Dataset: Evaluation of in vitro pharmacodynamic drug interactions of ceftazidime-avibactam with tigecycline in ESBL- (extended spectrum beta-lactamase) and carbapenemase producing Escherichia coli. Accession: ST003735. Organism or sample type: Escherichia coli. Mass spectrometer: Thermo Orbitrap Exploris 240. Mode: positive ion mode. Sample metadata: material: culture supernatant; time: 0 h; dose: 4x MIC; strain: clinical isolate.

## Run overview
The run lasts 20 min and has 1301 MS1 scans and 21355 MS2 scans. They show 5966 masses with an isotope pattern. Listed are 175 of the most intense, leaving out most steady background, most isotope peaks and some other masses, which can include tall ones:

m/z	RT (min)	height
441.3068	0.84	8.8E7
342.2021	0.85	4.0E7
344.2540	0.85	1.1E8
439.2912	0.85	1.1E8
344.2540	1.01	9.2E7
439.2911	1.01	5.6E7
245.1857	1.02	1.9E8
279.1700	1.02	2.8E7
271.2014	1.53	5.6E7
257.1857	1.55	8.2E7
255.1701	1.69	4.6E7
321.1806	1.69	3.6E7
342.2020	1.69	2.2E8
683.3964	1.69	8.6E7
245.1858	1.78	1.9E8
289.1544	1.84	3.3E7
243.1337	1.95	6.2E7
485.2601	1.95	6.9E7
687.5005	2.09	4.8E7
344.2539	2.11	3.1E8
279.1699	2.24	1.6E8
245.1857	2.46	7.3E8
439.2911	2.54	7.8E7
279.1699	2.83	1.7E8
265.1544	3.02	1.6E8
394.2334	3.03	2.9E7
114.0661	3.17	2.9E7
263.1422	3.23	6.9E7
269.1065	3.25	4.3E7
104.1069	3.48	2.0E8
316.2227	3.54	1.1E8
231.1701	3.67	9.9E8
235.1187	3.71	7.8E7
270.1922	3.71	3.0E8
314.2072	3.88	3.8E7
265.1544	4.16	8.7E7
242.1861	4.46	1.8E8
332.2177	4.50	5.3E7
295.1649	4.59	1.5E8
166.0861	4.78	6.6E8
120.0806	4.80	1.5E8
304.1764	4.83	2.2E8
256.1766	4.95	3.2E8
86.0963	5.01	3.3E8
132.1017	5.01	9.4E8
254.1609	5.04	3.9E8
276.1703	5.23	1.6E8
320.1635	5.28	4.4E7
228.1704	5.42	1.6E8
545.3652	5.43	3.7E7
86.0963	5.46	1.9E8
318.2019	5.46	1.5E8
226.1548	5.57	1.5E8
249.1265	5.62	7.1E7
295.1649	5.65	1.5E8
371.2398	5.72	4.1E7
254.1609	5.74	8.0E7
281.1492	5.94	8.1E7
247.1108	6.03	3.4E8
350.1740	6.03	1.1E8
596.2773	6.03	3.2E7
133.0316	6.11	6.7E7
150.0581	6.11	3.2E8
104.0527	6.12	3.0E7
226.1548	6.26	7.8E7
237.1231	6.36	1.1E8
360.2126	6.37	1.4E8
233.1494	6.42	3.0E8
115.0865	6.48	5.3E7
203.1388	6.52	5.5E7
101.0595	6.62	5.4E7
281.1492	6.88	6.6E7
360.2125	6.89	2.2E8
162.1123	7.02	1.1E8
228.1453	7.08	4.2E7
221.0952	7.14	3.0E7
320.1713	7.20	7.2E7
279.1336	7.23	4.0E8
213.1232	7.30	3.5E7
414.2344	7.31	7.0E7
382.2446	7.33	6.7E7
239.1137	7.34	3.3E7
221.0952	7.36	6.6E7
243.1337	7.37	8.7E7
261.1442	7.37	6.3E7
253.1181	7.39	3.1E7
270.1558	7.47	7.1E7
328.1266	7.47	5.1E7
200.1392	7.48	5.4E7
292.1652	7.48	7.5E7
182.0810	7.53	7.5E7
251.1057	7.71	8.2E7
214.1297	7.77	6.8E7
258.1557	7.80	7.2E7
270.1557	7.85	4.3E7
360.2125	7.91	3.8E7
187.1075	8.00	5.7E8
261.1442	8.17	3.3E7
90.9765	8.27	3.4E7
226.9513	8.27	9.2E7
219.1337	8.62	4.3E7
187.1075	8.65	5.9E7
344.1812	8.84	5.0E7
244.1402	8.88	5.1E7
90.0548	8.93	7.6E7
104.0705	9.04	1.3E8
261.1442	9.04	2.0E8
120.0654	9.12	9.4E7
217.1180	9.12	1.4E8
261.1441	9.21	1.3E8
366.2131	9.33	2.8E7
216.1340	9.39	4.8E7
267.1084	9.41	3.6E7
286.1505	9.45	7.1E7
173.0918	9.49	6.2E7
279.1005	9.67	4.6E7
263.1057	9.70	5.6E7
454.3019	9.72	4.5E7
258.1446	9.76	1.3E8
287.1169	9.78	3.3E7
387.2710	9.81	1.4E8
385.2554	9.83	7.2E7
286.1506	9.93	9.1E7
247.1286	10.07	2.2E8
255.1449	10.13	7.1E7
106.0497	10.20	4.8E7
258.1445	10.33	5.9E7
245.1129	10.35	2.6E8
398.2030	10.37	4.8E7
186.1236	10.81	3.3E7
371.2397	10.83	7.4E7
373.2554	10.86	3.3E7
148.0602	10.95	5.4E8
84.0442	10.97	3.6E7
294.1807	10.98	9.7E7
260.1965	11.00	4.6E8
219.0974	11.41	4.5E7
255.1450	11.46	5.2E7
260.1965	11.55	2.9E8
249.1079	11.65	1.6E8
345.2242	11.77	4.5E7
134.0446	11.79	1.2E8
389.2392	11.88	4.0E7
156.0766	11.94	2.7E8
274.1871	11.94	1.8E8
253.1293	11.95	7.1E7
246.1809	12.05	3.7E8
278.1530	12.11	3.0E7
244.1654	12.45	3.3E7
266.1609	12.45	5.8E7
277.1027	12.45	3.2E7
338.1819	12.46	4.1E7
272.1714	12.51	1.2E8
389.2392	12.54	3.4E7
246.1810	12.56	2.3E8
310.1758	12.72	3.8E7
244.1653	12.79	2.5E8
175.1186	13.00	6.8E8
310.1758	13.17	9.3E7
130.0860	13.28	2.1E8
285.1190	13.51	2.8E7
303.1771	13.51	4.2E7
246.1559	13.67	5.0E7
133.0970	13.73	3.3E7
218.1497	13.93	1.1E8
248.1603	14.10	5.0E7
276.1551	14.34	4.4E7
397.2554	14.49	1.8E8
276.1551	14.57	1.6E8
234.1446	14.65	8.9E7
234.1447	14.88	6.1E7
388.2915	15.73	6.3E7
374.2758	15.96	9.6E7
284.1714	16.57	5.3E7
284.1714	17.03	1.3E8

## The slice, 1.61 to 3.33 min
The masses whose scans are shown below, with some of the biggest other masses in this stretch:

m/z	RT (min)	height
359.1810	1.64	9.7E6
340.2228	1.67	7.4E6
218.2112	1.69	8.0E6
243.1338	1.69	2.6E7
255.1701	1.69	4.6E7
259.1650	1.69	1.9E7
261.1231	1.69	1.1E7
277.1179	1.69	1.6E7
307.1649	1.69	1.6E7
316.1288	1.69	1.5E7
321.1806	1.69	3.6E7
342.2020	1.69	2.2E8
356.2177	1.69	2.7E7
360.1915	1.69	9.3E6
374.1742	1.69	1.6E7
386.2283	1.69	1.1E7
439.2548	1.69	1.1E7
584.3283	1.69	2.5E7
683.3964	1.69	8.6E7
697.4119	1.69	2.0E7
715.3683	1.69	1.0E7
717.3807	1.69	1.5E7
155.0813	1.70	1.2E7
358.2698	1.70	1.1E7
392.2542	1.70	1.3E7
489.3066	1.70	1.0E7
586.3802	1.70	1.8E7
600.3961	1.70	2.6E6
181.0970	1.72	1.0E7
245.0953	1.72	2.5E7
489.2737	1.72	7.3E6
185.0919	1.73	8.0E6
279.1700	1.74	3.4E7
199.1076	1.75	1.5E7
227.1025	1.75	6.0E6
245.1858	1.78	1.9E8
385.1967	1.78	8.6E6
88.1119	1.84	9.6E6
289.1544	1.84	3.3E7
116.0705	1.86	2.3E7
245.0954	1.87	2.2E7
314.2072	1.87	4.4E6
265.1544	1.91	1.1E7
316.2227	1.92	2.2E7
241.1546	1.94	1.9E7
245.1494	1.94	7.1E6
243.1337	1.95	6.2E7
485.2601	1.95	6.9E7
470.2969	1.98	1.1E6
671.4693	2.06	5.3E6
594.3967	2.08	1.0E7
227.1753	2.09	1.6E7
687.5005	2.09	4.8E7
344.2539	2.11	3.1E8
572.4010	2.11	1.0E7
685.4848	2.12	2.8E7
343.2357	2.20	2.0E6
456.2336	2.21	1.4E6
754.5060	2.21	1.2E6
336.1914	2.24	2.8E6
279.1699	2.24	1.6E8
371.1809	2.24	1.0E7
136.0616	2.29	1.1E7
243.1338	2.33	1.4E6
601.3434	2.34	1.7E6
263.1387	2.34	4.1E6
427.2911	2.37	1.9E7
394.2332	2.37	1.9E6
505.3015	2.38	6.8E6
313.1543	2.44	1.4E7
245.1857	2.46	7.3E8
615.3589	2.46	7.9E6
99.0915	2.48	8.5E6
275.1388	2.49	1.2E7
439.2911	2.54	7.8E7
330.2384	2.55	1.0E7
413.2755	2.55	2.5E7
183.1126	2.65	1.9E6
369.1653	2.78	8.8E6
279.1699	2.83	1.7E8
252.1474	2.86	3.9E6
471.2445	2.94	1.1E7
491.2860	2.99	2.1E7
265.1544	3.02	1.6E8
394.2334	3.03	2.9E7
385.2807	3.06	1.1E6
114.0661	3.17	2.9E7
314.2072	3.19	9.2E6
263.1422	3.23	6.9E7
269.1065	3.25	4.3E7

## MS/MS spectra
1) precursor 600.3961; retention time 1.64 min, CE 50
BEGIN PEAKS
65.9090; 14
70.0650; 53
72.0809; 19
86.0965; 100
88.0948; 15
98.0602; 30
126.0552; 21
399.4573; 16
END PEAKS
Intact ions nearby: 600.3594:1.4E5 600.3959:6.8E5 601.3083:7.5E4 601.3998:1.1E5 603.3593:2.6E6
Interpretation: Best ion formula, uncertain: C29H54N5O8+. The call may need more than this one scan. Confidence 0.54.

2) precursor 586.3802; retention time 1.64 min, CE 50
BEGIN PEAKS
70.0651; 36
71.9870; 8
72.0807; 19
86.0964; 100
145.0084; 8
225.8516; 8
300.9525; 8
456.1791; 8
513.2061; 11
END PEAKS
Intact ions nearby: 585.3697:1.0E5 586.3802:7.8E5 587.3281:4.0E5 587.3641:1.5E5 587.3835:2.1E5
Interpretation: Best ion formula, uncertain: C28H52N5O8+. The call may need more than this one scan. Confidence 0.80.

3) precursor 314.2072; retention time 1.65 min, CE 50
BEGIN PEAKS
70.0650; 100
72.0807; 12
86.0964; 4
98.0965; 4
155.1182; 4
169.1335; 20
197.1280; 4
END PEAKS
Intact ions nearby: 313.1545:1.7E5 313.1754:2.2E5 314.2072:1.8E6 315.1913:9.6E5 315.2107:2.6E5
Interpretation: Peaks explained: 169.1335 C9H17N2O+, 72.0807 C4H10N+, 70.0650 C4H8N+. [M+H]+ of C15H27N3O4; a weak lead is Pro-Val-Val, CC(C)C(NC(=O)C(NC(=O)C1CCCN1)C(C)C)C(=O)O or something close to it. Confidence 0.66.

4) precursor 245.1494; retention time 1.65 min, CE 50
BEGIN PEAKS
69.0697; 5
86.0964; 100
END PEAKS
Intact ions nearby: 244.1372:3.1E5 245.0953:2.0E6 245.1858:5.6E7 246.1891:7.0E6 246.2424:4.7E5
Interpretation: Peaks explained: 86.0964 C5H12N+, 69.0697 C5H9+. C11H21N2O4+; most likely C11H20N2O4 as [M+H]+. No structure assigned. Confidence 0.89. The spectrum may be mixed.

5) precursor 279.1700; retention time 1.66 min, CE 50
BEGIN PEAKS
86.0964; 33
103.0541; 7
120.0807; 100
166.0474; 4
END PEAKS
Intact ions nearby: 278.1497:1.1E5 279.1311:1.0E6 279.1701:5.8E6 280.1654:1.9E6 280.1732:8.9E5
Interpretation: Assigned ions: 120.0807 C8H10N+, 103.0541 C8H7+, 86.0964 C5H12N+. [M+H]+ of C15H22N2O3; a weak lead is H-Phe-Leu-OH, CC(C)CC(NC(=O)C(N)Cc1ccccc1)C(=O)O or something close to it. Confidence 0.54.

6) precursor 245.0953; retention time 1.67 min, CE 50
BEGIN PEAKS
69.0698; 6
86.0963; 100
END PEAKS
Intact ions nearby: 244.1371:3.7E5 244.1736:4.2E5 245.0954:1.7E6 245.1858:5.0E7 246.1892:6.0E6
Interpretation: Fragment formulas: 86.0963 C5H12N+, 69.0698 C5H9+. C10H17N2O3S+; most likely C10H16N2O3S as [M+H]+. No structure assigned. Confidence 0.76. The spectrum may be mixed.
Chance of each structure for C10H16N2O3S [M+H]+:
  Cyclo(L-Pro-OMet), C[S+]([O-])CCC1NC(=O)C2CCCN2C1=O (0.15)
  none of these (0.85)

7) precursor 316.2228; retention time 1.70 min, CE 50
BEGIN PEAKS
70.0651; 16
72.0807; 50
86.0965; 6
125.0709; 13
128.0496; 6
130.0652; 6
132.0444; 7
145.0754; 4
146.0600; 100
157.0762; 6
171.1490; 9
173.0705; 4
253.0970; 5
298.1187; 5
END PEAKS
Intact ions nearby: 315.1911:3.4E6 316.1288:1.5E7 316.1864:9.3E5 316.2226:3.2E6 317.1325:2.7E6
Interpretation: Fragment formulas: 146.0600 C9H8NO+, 72.0807 C4H10N+. C15H30N3O4+; most likely C15H29N3O4 as [M+H]+. No structure assigned. Confidence 0.89. The spectrum may be mixed.
Chance of each structure for C15H29N3O4 [M+H]+:
  CC(C)C(N)C(=O)NC(C(=O)NC(C(=O)O)C(C)C)C(C)C (0.10)
  none of these (0.90)

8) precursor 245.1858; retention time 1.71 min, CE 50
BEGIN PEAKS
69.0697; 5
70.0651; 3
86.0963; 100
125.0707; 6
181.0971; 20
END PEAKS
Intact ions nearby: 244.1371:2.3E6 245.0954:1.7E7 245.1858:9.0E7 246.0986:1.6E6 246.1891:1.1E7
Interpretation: Assigned product ions: 125.0707 C6H9N2O+, 86.0963 C5H12N+, 69.0697 C5H9+. [M+H]+ of C12H24N2O3; a weak lead is H-Leu-Ile-OH, CCC(C)C(NC(=O)C(N)CC(C)C)C(=O)O or something close to it. Confidence 0.57.

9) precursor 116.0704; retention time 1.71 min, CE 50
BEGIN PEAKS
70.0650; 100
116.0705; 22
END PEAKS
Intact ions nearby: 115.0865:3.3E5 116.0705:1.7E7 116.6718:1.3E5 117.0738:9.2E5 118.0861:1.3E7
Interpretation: C5H10NO2+; most likely C5H9NO2 as [M+H]+. No structure assigned. A better scan would help confirm this. Confidence 0.78.
Chance of each structure for C5H9NO2 [M+H]+:
  Proline, O=C(O)C1CCCN1 (0.33)
  none of these (0.67)

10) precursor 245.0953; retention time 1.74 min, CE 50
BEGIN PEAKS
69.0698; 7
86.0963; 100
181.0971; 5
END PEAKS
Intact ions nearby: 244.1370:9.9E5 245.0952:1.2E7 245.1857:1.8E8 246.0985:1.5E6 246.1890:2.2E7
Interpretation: Assigned ions: 181.0971 C9H13N2O2+, 86.0963 C5H12N+, 69.0698 C5H9+. C10H17N2O3S+; most likely C10H16N2O3S as [M+H]+. No structure assigned. Confidence 0.76. The spectrum may be mixed.
Chance of each structure for C10H16N2O3S [M+H]+:
  Cyclo(L-Pro-OMet), C[S+]([O-])CCC1NC(=O)C2CCCN2C1=O (0.15)
  none of these (0.85)

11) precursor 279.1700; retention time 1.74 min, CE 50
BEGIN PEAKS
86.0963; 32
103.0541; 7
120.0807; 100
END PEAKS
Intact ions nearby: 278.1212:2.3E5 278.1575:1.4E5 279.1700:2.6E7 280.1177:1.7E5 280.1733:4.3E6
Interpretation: [M+H]+ of C15H22N2O3; a weak lead is H-Phe-Leu-OH, CC(C)CC(NC(=O)C(N)Cc1ccccc1)C(=O)O or something close to it. Confidence 0.55.

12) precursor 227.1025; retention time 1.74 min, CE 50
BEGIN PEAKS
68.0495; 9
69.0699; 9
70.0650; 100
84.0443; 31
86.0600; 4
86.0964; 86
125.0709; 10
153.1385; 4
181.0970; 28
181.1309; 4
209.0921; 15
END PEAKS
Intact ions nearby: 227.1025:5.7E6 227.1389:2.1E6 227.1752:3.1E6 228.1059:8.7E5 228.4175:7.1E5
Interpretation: [M+H]+ of C10H14N2O4; a weak lead is Cyclo(Pro-Glu), O=C(O)CCC1NC(=O)C2CCCN2C1=O or something close to it. Confidence 0.60. Likely class: Carboxylic acids and derivatives. The spectrum may be mixed.

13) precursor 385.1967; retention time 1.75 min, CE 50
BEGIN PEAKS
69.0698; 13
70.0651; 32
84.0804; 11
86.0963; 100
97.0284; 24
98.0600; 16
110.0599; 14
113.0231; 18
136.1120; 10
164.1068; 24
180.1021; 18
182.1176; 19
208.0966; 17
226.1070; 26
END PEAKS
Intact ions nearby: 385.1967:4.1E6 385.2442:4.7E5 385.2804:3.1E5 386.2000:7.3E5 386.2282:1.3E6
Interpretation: Candidate ion formulas, none certain: C18H29N2O7+ 0.81. Top candidate: [M+H]+ of C18H28N2O7. Under C18H29N2O7+: fragment formulas: 226.1070 C11H16NO4+, 182.1176 C10H16NO2+, 164.1068 C10H14NO+, 97.0284 C5H5O2+, 86.0963 C5H12N+, 70.0651 C4H8N+. Precursor loses C8H13NO5 to 182.1176.

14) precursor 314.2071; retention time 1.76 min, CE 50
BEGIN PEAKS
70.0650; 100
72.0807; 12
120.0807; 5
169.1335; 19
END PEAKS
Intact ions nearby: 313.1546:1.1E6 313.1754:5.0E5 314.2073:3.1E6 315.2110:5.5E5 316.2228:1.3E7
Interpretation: Fragments: 169.1335 C9H17N2O+, 120.0807 C8H10N+, 72.0807 C4H10N+, 70.0650 C4H8N+. [M+H]+ of C15H27N3O4; a weak lead is Pro-Val-Val, CC(C)C(NC(=O)C(NC(=O)C1CCCN1)C(C)C)C(=O)O or something close to it. Confidence 0.67.

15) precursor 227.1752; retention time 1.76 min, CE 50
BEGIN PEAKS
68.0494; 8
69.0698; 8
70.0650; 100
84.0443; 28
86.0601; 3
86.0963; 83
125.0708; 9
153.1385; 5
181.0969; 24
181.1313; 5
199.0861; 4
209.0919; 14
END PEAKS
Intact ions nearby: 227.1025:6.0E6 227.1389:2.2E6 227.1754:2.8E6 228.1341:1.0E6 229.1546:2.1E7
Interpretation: Ion formula C12H23N2O2+; adduct and structure open. Confidence 0.97. Likely class: Carboxylic acids and derivatives. A better scan would help confirm this. The spectrum may be mixed.

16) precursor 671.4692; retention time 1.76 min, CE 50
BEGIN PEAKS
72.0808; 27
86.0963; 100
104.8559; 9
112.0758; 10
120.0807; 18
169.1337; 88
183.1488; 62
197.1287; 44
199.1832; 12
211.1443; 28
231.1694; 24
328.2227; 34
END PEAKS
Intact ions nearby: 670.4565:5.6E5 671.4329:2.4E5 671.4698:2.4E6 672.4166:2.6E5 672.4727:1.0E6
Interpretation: Candidate ion formulas, none certain: C33H63N6O8+ 0.37. Low-mass fragments fit 169.1337 C9H17N2O+, 120.0807 C8H10N+, 112.0758 C6H10NO+, 86.0963 C5H12N+, 72.0808 C4H10N+.

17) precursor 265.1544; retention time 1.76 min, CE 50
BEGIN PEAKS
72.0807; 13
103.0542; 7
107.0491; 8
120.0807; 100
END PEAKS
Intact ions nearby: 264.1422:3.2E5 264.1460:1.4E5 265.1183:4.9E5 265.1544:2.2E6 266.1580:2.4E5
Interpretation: Fragments: 120.0807 C8H10N+, 107.0491 C7H7O+, 103.0542 C8H7+, 72.0807 C4H10N+. Likely Phenylalanylvaline, CC(C)C(NC(=O)C(N)Cc1ccccc1)C(=O)O or a close isomer (C14H20N2O3, [M+H]+). Confidence 0.78.

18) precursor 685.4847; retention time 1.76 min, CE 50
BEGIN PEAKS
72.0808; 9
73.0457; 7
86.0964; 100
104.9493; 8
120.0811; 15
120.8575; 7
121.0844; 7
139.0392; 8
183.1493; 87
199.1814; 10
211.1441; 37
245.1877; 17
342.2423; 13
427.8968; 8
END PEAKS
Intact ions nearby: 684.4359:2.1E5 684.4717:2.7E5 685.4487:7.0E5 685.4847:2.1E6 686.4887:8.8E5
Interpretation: Low-mass fragments fit 139.0392 C7H7O3+, 120.0811 C8H10N+, 86.0964 C5H12N+, 72.0808 C4H10N+.

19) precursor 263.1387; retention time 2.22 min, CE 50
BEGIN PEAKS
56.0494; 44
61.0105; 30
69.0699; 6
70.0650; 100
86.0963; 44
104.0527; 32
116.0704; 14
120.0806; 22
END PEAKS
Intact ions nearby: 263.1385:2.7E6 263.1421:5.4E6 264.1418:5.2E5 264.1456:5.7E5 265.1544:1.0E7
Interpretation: C14H19N2O3+; most likely C14H18N2O3 as [M+H]+. No structure assigned. A better scan would help confirm this. Confidence 0.91. The spectrum may be mixed.
Chance of each structure for C14H18N2O3 [M+H]+:
  Prolylyphenylalanine, O=C(O)C(Cc1ccccc1)NC(=O)C1CCCN1 (0.29)
  none of these (0.71)

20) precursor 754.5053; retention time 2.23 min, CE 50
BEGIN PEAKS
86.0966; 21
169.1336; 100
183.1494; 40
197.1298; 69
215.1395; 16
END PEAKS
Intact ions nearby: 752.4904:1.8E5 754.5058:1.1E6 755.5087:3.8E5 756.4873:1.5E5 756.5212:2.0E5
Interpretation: Low-mass fragments fit 169.1336 C9H17N2O+, 86.0966 C5H12N+.

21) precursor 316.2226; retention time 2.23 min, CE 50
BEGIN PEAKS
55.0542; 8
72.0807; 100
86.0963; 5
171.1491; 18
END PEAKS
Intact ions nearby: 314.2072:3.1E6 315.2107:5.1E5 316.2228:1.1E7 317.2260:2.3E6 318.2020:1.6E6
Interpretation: Likely CC(C)C(N)C(=O)NC(C(=O)NC(C(=O)O)C(C)C)C(C)C or a close isomer (C15H29N3O4, [M+H]+). Confidence 0.77.

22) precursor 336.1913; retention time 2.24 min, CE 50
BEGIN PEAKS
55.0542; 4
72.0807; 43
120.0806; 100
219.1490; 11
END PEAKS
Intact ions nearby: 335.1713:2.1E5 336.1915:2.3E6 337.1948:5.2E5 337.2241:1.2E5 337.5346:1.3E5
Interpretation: Fragments: 120.0806 C8H10N+, 72.0807 C4H10N+. C17H26N3O4+; most likely C17H25N3O4 as [M+H]+. No structure assigned. Confidence 1.00.

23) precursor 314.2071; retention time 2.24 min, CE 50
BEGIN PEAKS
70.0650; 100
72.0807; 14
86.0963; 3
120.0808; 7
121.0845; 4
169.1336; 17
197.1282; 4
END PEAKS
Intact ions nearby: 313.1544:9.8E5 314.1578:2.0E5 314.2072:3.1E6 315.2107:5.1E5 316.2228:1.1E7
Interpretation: Assigned ions: 169.1336 C9H17N2O+, 120.0808 C8H10N+, 72.0807 C4H10N+, 70.0650 C4H8N+. [M+H]+ of C15H27N3O4; a weak lead is Pro-Val-Val, CC(C)C(NC(=O)C(NC(=O)C1CCCN1)C(C)C)C(=O)O or something close to it. Confidence 0.67.

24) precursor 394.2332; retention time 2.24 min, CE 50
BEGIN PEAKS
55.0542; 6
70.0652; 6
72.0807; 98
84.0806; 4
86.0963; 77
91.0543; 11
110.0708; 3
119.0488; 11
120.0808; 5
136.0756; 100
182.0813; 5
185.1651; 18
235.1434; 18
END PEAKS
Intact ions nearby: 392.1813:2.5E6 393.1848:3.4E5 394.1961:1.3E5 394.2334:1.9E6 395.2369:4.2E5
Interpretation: Fragments: 235.1434 C13H19N2O2+, 185.1651 C10H21N2O+, 136.0756 C8H10NO+, 119.0488 C8H7O+, 86.0963 C5H12N+, 72.0807 C4H10N+. [M+H]+ of C20H31N3O5; a weak lead is Tyr-Val-Leu, CC(C)CC(NC(=O)C(NC(=O)C(N)Cc1ccc(O)cc1)C(C)C)C(=O)O or something close to it. Confidence 0.52.
Chance of each structure for C20H31N3O5 [M+H]+:
  Tyr-Val-Leu, CC(C)CC(NC(=O)C(NC(=O)C(N)Cc1ccc(O)cc1)C(C)C)C(=O)O (0.25)
  Tyr-Val-Ile, CCC(C)C(NC(=O)C(NC(=O)C(N)Cc1ccc(O)cc1)C(C)C)C(=O)O (0.07)
  none of these (0.68)

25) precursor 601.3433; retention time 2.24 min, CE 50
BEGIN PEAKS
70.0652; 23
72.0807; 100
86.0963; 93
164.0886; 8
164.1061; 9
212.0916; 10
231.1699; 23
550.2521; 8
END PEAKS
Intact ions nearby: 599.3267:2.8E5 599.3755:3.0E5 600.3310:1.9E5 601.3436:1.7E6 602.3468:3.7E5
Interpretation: Candidate ion formulas, none certain: C28H49N4O10+ 0.31. Low-mass fragments fit 86.0963 C5H12N+, 72.0807 C4H10N+, 70.0652 C4H8N+.

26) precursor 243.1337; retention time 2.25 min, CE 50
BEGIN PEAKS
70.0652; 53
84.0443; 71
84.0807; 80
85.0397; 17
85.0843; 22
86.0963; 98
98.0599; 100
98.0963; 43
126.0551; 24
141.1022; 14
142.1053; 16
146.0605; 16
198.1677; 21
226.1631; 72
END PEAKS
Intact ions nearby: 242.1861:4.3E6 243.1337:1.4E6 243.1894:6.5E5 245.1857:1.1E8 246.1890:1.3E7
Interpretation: Peaks explained: 98.0599 C5H8NO+, 86.0963 C5H12N+, 84.0807 C5H10N+, 84.0443 C4H6NO+. C11H19N2O4+; most likely C11H18N2O4 as [M+H]+. No structure assigned. Confidence 0.75. Likely class: Carboxylic acids and derivatives.

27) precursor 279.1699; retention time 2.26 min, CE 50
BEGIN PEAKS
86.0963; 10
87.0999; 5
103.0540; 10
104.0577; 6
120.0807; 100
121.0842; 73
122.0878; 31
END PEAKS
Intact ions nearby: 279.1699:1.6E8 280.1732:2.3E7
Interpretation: Assigned ions: 120.0807 C8H10N+, 103.0540 C8H7+, 86.0963 C5H12N+. [M+H]+ of C15H22N2O3; a weak lead is H-Phe-Leu-OH, CC(C)CC(NC(=O)C(N)Cc1ccccc1)C(=O)O or something close to it. Confidence 0.52. Likely class: Carboxylic acids and derivatives.

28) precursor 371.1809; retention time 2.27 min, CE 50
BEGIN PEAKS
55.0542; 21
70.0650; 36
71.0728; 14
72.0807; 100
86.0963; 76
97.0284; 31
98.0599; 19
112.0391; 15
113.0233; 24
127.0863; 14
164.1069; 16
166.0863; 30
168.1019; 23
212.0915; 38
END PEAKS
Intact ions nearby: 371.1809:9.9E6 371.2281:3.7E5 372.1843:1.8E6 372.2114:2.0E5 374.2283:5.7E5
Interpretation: C17H27N2O7+; most likely C17H26N2O7 as [M+H]+. No structure assigned. Confidence 0.75.

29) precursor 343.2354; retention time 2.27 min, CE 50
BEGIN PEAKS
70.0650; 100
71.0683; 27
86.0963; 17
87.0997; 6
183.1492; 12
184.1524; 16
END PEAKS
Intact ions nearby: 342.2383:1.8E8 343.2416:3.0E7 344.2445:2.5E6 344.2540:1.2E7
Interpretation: Low-mass fragments fit 86.0963 C5H12N+, 70.0650 C4H8N+. The spectrum may be mixed.

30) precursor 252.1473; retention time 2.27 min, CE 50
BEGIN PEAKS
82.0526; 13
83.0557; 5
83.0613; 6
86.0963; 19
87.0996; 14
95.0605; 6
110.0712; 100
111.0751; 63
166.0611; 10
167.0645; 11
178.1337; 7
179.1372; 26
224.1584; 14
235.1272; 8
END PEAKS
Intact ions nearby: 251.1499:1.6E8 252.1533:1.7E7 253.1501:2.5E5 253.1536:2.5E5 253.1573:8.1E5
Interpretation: Low-mass fragments fit 110.0712 C5H8N3+, 95.0605 C5H7N2+, 86.0963 C5H12N+. The spectrum may be mixed.

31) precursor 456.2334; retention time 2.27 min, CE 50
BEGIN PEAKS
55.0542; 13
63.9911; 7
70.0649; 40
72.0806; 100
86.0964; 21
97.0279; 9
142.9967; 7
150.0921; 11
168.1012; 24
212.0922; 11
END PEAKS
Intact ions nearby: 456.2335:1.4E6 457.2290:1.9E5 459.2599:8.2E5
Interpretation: Low-mass fragments fit 97.0279 C5H5O2+, 86.0964 C5H12N+, 72.0806 C4H10N+, 70.0649 C4H8N+, 55.0542 C4H7+.

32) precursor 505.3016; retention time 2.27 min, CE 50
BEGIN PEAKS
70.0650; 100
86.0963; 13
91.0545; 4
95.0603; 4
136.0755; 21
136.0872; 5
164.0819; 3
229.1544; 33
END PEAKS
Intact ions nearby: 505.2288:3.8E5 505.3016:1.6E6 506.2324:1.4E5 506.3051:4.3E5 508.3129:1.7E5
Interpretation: Peaks explained: 229.1544 C11H21N2O3+, 136.0755 C8H10NO+, 86.0963 C5H12N+, 70.0650 C4H8N+. [M+H]+ of C26H40N4O6; a weak lead is CCC(C)C(NC(=O)C1CCCN1C(=O)C(NC(=O)C(N)Cc1ccc(O)cc1)C(C)CC)C(=O)O or something close to it. Confidence 0.52.

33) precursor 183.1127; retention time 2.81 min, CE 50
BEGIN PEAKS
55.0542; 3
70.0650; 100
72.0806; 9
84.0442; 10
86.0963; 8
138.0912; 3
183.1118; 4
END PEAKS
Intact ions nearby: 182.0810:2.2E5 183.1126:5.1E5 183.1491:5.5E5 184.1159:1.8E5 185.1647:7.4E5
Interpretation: Low-mass fragments fit 86.0963 C5H12N+, 84.0442 C4H6NO+, 72.0806 C4H10N+, 70.0650 C4H8N+. The spectrum may be mixed.

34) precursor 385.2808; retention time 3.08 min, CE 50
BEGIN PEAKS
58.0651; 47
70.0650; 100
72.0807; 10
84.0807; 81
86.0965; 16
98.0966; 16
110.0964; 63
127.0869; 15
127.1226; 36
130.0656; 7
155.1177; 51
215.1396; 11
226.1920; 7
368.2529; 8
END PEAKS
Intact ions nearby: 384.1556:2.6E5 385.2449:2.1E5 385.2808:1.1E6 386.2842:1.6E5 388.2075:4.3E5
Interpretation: Peaks explained: 155.1177 C8H15N2O+, 110.0964 C7H12N+, 84.0807 C5H10N+, 70.0650 C4H8N+. Best ion formula, uncertain: C19H37N4O4+. Confidence 0.53.

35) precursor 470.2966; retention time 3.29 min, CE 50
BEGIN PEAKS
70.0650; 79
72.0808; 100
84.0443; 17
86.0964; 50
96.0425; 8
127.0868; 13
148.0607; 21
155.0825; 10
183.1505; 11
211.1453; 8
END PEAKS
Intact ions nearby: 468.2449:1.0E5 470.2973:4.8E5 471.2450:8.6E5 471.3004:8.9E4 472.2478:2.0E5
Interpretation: Fragments: 86.0964 C5H12N+, 84.0443 C4H6NO+, 72.0808 C4H10N+, 70.0650 C4H8N+. Best ion formula, uncertain: C22H40N5O6+. Confidence 0.53.

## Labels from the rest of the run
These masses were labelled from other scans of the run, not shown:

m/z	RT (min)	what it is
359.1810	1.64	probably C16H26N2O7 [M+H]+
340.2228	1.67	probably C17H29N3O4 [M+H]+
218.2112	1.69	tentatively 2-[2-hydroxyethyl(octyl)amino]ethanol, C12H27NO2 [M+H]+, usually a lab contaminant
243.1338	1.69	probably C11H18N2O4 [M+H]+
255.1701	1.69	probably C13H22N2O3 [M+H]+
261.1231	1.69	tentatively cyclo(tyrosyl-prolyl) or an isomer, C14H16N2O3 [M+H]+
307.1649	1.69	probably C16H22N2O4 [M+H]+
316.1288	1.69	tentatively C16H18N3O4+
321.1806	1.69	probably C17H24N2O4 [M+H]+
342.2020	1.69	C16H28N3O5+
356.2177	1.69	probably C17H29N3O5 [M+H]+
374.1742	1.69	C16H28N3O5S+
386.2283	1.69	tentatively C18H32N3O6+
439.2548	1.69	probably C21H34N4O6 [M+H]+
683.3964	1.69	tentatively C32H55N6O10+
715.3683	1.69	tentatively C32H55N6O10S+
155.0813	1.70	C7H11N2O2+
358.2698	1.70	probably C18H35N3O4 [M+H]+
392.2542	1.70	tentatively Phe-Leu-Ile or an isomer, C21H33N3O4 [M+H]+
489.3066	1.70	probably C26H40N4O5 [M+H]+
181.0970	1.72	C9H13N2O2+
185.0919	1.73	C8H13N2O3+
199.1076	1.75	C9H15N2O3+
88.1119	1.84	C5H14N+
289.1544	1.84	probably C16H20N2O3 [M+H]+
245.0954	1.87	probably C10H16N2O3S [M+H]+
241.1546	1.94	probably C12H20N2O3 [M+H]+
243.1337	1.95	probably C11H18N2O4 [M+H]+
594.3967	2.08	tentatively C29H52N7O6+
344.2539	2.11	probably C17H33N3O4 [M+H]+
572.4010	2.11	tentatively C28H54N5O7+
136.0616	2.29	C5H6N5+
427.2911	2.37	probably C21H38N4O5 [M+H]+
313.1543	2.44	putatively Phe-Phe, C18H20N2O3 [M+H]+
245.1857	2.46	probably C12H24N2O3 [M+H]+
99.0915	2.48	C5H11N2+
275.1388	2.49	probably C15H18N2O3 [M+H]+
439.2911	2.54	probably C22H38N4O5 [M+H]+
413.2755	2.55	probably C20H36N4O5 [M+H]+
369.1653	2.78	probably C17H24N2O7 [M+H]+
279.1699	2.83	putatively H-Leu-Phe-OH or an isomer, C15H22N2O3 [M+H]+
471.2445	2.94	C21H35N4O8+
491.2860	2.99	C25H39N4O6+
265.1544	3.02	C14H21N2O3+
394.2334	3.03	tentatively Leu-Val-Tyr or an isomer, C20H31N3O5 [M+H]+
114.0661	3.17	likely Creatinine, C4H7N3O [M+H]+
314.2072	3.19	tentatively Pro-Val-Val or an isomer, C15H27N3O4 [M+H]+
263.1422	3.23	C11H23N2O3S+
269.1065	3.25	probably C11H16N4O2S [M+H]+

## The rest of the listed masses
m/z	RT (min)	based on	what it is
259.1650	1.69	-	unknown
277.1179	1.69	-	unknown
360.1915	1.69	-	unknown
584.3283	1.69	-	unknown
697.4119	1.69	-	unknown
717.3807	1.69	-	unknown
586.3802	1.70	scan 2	tentatively C28H52N5O8+
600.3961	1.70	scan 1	tentatively C29H54N5O8+
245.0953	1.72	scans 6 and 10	probably C10H16N2O3S [M+H]+ (the spectrum may be mixed)
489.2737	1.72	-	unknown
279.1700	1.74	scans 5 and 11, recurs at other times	tentatively H-Phe-Leu-OH or an isomer, C15H22N2O3 [M+H]+ (perhaps background, or a peak's tail)
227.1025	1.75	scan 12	tentatively Cyclo(Pro-Glu) or an isomer, C10H14N2O4 [M+H]+ (the spectrum may be mixed)
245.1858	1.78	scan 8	tentatively H-Leu-Ile-OH or an isomer, C12H24N2O3 [M+H]+
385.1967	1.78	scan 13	unknown
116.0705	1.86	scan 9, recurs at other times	probably C5H9NO2 [M+H]+ (perhaps background, or a peak's tail)
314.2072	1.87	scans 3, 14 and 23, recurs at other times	tentatively Pro-Val-Val or an isomer, C15H27N3O4 [M+H]+ (perhaps background, or a peak's tail)
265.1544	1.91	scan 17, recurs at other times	likely Phenylalanylvaline or an isomer, C14H20N2O3 [M+H]+ (perhaps background, or a peak's tail)
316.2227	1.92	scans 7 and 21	likely CC(C)C(N)C(=O)NC(C(=O)NC(C(=O)O)C(C)C)C(C)C or an isomer, C15H29N3O4 [M+H]+
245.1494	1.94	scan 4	probably C11H20N2O4 [M+H]+ (the spectrum may be mixed)
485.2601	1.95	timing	probably [2M+H]+ of the molecule that gives 243.1337 (C11H18N2O4)
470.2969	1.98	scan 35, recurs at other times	tentatively C22H40N5O6+ (perhaps background, or a peak's tail)
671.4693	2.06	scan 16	unknown
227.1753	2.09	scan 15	probably C12H23N2O2+ (the spectrum may be mixed)
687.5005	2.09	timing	probably [2M+H]+ of the molecule that gives 344.2539 (C17H33N3O4)
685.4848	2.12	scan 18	unknown
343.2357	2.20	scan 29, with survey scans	probably an isotope peak of 342.2383
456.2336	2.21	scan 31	unknown
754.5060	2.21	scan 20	unknown
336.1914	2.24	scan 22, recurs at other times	probably C17H25N3O4 [M+H]+ (perhaps background, or a peak's tail)
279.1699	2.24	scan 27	tentatively H-Phe-Leu-OH or an isomer, C15H22N2O3 [M+H]+
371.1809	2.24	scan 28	probably C17H26N2O7 [M+H]+
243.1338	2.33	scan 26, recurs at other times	probably C11H18N2O4 [M+H]+ (perhaps background, or a peak's tail)
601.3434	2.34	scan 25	unknown
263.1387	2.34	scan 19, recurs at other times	probably C14H18N2O3 [M+H]+ (the spectrum may be mixed) (perhaps background, or a peak's tail)
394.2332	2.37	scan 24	tentatively Tyr-Val-Leu or an isomer, C20H31N3O5 [M+H]+
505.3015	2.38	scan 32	tentatively CCC(C)C(NC(=O)C1CCCN1C(=O)C(NC(=O)C(N)Cc1ccc(O)cc1)C(C)CC)C(=O)O or an isomer, C26H40N4O6 [M+H]+
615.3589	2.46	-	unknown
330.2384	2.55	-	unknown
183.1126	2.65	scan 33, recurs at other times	unknown (perhaps background, or a peak's tail)
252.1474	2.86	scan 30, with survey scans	probably an isotope peak of 251.1499
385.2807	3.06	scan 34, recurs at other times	tentatively C19H37N4O4+ (perhaps background, or a peak's tail)

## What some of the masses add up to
- At 1.95 min, 2 masses probably come from one molecule, C11H18N2O4: 243.1337 [M+H]+ and 485.2601 [2M+H]+.
- At 2.11 min, 2 masses probably come from one molecule, C17H33N3O4: 344.2539 [M+H]+ and 687.5005 [2M+H]+.